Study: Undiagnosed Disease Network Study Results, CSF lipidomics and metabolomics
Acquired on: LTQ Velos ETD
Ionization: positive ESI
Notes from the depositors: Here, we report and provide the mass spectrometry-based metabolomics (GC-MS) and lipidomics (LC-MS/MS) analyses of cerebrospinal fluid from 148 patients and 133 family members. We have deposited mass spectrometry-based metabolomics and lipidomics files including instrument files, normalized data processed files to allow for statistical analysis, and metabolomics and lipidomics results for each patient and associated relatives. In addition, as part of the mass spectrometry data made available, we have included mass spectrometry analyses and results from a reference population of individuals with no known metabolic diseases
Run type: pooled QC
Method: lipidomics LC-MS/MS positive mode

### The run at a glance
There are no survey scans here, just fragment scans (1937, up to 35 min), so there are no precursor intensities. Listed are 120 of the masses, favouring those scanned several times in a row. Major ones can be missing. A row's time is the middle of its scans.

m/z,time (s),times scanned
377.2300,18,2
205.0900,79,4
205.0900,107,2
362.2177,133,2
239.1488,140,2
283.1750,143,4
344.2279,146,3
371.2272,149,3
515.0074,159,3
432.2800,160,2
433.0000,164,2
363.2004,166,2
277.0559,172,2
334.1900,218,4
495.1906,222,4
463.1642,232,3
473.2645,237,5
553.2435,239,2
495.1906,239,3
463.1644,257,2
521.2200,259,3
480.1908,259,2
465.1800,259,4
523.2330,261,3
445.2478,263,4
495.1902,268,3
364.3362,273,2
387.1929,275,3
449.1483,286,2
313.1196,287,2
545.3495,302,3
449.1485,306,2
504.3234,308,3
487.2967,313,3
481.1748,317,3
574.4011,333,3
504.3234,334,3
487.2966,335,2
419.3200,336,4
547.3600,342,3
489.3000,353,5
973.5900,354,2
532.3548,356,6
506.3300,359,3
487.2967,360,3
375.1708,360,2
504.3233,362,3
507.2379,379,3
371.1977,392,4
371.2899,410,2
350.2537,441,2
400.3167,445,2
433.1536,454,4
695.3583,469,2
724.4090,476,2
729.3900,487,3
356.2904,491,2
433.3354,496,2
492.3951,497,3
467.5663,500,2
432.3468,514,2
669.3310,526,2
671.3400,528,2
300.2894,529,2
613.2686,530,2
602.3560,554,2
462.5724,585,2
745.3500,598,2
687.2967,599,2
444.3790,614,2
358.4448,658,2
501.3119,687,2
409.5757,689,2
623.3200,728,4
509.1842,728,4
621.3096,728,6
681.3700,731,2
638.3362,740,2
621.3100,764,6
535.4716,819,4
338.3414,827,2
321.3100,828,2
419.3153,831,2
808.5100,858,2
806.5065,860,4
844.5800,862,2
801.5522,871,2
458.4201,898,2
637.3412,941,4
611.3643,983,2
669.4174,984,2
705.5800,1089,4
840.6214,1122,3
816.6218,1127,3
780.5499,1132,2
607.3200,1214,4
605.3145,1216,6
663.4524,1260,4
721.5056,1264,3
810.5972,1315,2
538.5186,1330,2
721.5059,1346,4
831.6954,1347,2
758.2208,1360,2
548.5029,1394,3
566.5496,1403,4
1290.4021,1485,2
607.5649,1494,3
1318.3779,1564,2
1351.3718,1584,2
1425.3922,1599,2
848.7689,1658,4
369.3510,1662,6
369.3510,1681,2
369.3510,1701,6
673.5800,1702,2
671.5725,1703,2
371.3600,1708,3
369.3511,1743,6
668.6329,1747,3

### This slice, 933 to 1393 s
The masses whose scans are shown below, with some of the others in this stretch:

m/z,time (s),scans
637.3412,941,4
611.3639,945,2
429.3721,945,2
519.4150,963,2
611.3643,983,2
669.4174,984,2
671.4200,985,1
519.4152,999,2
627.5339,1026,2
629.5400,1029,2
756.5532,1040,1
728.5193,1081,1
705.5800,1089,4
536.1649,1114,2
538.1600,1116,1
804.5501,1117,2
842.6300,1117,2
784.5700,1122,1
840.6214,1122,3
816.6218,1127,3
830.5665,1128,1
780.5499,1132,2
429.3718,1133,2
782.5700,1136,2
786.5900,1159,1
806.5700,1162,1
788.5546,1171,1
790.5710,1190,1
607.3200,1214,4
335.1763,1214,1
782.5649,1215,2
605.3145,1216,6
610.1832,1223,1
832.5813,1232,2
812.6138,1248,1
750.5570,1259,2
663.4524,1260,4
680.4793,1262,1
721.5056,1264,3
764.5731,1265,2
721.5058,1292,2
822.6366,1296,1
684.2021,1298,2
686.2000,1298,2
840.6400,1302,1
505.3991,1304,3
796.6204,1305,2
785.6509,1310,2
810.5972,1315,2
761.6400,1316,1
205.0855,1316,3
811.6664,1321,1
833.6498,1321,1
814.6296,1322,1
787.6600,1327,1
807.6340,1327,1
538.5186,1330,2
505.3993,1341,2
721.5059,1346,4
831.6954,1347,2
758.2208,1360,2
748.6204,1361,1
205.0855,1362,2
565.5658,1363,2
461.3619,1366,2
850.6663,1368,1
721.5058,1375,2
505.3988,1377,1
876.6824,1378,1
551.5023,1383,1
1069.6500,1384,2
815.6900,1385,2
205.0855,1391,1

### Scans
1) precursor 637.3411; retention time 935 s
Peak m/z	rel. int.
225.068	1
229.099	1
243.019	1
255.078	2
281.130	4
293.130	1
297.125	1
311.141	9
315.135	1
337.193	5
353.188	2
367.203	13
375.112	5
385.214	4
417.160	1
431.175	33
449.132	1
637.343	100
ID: Tentative formulas, best first: C34H55O7P2+, score 0.70. If right, neutral C34H54O7P2, [M+H]+. If C34H55O7P2+: peaks explained: 431.175 C20H33O6P2+, 375.112 C16H25O6P2+, 367.203 C20H32O4P+, 353.188 C19H30O4P+, 337.193 C19H30O3P+, 311.141 C16H24O4P+, 281.130 C15H22O3P+, 255.078 C12H16O4P+. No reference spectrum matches.

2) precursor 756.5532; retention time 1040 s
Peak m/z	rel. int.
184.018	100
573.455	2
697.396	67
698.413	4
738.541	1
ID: Best ion formula, uncertain: C42H79NO8P+. A better scan would help confirm this. Some main peaks are unassigned, so the spectrum may be mixed.

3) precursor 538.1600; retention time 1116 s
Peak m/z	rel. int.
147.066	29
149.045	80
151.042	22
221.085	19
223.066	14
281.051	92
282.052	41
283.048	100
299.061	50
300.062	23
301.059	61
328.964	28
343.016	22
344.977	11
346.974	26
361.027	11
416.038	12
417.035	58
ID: By mass alone: 149.045 C5H9O5+, 147.066 C6H11O4+. Formula: undetermined. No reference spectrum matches.

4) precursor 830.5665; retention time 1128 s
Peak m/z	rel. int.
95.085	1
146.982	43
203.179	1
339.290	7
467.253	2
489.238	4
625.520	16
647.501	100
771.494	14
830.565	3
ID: Likely formula C46H82NO8P ([M+Na]+, ion C46H82NNaO8P+). Likely class: Glycerophospholipids.
Peak formulas, by exact mass:
m/z 146.982 C2H5NaO4P+
m/z 339.290 C21H39O3+
m/z 489.238 C25H39NaO6P+
m/z 625.520 C41H69O4+
m/z 771.494 C43H73NaO8P+ (C3H9N lost)
m/z 830.565 C46H82NNaO8P+ precursor

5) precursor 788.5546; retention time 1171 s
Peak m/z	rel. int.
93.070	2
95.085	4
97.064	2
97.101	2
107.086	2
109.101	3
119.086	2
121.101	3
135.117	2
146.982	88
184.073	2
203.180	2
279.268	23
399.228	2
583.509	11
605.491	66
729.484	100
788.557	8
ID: Likely the lipid PC O-36:5 (C44H80NO7P, [M+Na]+).
Peak formulas, by exact mass:
m/z 146.982 C2H5NaO4P+
m/z 279.268 C19H35O+
m/z 583.509 C39H67O3+
m/z 729.484 C41H71NaO7P+ (C3H9N lost)
m/z 788.557 C44H80NNaO7P+ precursor

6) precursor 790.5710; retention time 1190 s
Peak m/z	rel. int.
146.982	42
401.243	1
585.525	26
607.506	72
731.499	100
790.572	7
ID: Likely formula C44H82NO7P ([M+Na]+, ion C44H82NNaO7P+).
Peak formulas, by exact mass:
m/z 146.982 C2H5NaO4P+
m/z 585.525 C39H69O3+
m/z 731.499 C41H73NaO7P+ (C3H9N lost)
m/z 790.572 C44H82NNaO7P+ precursor

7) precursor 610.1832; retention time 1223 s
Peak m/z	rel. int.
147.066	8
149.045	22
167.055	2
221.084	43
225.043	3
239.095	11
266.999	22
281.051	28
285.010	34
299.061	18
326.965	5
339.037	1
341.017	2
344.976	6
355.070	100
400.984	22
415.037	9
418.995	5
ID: By mass alone: 149.045 C5H9O5+, 147.066 C6H11O4+. Formula: undetermined. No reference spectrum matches.

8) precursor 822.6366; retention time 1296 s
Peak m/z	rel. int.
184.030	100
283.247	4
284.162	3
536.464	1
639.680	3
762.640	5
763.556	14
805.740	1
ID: A weak lead: PC O-40:5, C48H88NO7P, [M+H]+.

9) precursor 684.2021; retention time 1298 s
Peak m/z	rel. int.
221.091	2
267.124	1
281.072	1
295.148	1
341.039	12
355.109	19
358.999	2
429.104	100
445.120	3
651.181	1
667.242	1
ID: Reads as siloxane background ion. A better scan would help confirm this.

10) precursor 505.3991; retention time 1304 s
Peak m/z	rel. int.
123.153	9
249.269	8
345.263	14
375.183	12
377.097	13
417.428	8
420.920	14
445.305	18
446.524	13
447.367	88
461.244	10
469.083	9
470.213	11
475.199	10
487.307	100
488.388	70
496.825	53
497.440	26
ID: Best ion formula, uncertain: C30H53N2O4+. A better scan would help confirm this. Some main peaks are unassigned, so the spectrum may be mixed.

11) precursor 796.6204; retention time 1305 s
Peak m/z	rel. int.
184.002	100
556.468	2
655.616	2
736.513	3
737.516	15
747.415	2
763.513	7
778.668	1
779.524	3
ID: Likely the lipid PC 38:2 (C46H88NO8P, [M+H-H2O]+).

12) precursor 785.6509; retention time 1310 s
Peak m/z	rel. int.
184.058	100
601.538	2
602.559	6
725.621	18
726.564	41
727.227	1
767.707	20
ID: Best ion formula, uncertain: C45H90N2O6P+. A better scan would help confirm this. Some main peaks are unassigned, so the spectrum may be mixed.

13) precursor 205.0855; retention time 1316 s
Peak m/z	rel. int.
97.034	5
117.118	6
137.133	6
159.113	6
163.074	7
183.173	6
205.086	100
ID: Best ion formula, uncertain: C12H13O3+. A better scan would help confirm this.

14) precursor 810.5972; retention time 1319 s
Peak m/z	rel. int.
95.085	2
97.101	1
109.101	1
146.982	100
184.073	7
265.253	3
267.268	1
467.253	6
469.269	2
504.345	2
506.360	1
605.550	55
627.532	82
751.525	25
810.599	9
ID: Composition C44H86NNaO8P+; not identified further. A better scan would help confirm this.
Peak formulas, by exact mass:
m/z 146.982 C2H5NaO4P+
m/z 467.253 C23H41NaO6P+
m/z 627.532 C39H72NaO4+
m/z 751.525 C41H77NaO8P+ (C3H9N lost)
m/z 810.599 C44H86NNaO8P+ precursor

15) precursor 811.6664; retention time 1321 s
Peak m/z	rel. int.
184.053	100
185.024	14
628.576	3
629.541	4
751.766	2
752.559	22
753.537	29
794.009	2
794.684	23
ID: Likely the lipid SM 42:3;O2 (C47H91N2O6P, [M+H]+). A better scan would help confirm this.

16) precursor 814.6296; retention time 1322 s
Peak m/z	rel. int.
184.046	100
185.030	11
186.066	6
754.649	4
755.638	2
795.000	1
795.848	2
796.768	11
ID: Composition C46H89NO8P+; not identified further. A better scan would help confirm this.

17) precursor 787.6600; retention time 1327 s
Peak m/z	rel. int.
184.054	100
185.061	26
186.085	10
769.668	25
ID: Best ion formula, uncertain: C45H90N2O6P+. What was isolated is the M+2 isotope of that ion.

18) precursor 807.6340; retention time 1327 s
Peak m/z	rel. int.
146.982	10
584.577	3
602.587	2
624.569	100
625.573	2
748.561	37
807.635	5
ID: A weak lead: SM 40:2;O2, C45H89N2O6P, [M+Na]+.
Peak formulas, by exact mass:
m/z 146.982 C2H5NaO4P+
m/z 624.569 C40H75NNaO2+
m/z 748.561 C42H80NNaO6P+ (C3H9N lost)
m/z 807.635 C45H89N2NaO6P+ precursor

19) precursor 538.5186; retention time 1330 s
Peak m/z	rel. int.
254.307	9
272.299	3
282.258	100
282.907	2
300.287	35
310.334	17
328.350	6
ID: Best ion formula, uncertain: C34H68NO3+. Some main peaks are unassigned, so the spectrum may be mixed.

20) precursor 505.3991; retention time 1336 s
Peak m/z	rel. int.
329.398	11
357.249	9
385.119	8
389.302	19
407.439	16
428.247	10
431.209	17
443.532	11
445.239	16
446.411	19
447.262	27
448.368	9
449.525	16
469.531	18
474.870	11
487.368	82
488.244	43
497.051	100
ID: Best ion formula, uncertain: C30H53N2O4+. A better scan would help confirm this.

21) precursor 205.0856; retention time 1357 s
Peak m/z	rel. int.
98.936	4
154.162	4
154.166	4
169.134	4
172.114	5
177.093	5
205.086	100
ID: Best ion formula, uncertain: C12H13O3+. A better scan would help confirm this.

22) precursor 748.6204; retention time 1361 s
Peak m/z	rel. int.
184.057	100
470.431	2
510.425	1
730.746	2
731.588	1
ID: Best ion formula, uncertain: C42H87NO7P+. A better scan would help confirm this.

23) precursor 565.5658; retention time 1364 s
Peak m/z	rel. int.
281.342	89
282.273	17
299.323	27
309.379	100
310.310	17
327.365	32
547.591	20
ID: Composition C36H73N2O2+; not identified further. A better scan would help confirm this. Some main peaks are unassigned, so the spectrum may be mixed.

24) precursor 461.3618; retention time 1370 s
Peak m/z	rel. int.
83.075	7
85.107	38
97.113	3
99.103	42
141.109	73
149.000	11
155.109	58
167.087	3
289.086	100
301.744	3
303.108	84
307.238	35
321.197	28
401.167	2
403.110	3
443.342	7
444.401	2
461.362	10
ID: Best ion formula, uncertain: C29H49O4+. A better scan would help confirm this. Some main peaks are unassigned, so the spectrum may be mixed.

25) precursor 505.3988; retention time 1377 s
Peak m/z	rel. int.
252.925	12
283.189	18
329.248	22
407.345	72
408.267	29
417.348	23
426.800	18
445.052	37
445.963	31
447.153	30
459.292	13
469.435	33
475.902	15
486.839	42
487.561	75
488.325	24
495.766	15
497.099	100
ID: Best ion formula, uncertain: C30H53N2O4+. A better scan would help confirm this.

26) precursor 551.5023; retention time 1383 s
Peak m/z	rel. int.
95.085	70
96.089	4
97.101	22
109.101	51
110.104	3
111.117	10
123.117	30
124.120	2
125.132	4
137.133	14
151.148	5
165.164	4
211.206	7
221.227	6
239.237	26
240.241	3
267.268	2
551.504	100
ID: Composition C35H67O4+; not identified further. Likely class: Glycerolipids.
Peak formulas, by exact mass:
m/z 95.085 C7H11+
m/z 97.101 C7H13+
m/z 109.101 C8H13+
m/z 111.117 C8H15+
m/z 123.117 C9H15+
m/z 125.132 C9H17+
m/z 137.133 C10H17+
m/z 151.148 C11H19+
m/z 165.164 C12H21+
m/z 211.206 C14H27O+
m/z 221.227 C16H29+
m/z 239.237 C16H31O+
m/z 551.504 C35H67O4+ precursor

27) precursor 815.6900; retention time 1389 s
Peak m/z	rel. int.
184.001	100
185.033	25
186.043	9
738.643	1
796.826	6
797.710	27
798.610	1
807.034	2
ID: A weak lead: SM 42:2;O2, C47H93N2O6P, [M+H]+. What was isolated is the M+2 isotope of that ion.

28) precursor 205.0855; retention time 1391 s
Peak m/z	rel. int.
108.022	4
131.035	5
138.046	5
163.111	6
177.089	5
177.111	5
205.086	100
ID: Best ion formula, uncertain: C12H13O3+. A better scan would help confirm this.

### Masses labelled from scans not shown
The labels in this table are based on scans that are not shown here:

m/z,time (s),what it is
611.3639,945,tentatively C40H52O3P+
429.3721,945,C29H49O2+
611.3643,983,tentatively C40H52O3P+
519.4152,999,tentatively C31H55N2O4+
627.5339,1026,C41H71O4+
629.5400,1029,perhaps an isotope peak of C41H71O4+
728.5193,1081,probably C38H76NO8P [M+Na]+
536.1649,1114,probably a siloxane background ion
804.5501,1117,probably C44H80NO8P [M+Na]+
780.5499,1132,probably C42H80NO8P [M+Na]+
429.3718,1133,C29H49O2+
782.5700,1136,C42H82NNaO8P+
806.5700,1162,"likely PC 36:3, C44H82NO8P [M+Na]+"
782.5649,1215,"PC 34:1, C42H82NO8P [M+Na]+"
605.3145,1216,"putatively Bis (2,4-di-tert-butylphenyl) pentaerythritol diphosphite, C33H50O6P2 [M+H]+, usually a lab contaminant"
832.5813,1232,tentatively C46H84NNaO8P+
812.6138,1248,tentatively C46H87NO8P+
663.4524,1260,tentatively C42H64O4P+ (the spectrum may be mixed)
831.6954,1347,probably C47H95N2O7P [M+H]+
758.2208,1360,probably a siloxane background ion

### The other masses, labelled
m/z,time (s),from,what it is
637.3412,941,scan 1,not assigned
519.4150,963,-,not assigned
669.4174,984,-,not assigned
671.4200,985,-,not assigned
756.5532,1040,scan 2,tentatively C42H79NO8P+ (the spectrum may be mixed)
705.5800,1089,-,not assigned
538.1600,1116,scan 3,not assigned
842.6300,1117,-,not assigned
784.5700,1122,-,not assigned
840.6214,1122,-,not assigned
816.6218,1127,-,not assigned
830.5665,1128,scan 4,probably C46H82NO8P [M+Na]+
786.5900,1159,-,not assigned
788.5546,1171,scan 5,"likely PC O-36:5, C44H80NO7P [M+Na]+"
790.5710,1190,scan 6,probably C44H82NO7P [M+Na]+
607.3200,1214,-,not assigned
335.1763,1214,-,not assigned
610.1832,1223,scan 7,not assigned
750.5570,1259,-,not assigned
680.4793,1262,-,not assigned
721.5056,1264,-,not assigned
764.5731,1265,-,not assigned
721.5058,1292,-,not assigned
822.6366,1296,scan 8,"tentatively PC O-40:5, C48H88NO7P [M+H]+"
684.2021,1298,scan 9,probably a siloxane background ion
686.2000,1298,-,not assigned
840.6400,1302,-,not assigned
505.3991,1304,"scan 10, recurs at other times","tentatively C30H53N2O4+ (the spectrum may be mixed) (perhaps background, or a peak's tail)"
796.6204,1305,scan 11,"likely PC 38:2, C46H88NO8P [M+H-H2O]+"
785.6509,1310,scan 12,tentatively C45H90N2O6P+ (the spectrum may be mixed)
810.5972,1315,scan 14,probably C44H86NNaO8P+
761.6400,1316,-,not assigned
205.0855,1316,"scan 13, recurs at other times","tentatively C12H13O3+ (perhaps background, or a peak's tail)"
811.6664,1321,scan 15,"likely SM 42:3;O2, C47H91N2O6P [M+H]+"
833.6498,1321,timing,probably [M+Na]+ of the molecule that gives 811.6664 (likely SM 42:3;O2)
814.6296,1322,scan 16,probably C46H89NO8P+
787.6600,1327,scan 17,perhaps an isotope peak of C45H90N2O6P+
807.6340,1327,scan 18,"tentatively SM 40:2;O2, C45H89N2O6P [M+Na]+"
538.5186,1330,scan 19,tentatively C34H68NO3+ (the spectrum may be mixed)
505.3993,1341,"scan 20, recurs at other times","tentatively C30H53N2O4+ (perhaps background, or a peak's tail)"
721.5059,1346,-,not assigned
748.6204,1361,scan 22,tentatively C42H87NO7P+
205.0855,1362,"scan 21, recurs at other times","tentatively C12H13O3+ (perhaps background, or a peak's tail)"
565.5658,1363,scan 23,probably C36H73N2O2+ (the spectrum may be mixed)
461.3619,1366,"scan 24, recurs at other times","tentatively C29H49O4+ (the spectrum may be mixed) (perhaps background, or a peak's tail)"
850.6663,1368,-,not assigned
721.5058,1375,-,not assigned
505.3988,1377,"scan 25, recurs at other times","tentatively C30H53N2O4+ (perhaps background, or a peak's tail)"
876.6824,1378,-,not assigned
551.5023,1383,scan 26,C35H67O4+
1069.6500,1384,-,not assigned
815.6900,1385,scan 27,perhaps an isotope peak of C47H94N2O6P+
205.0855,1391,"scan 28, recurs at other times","tentatively C12H13O3+ (perhaps background, or a peak's tail)"

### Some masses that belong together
- At 1321 s, 2 masses probably come from one molecule, likely SM 42:3;O2 (C47H91N2O6P): 811.6664 [M+H]+ and 833.6498 [M+Na]+.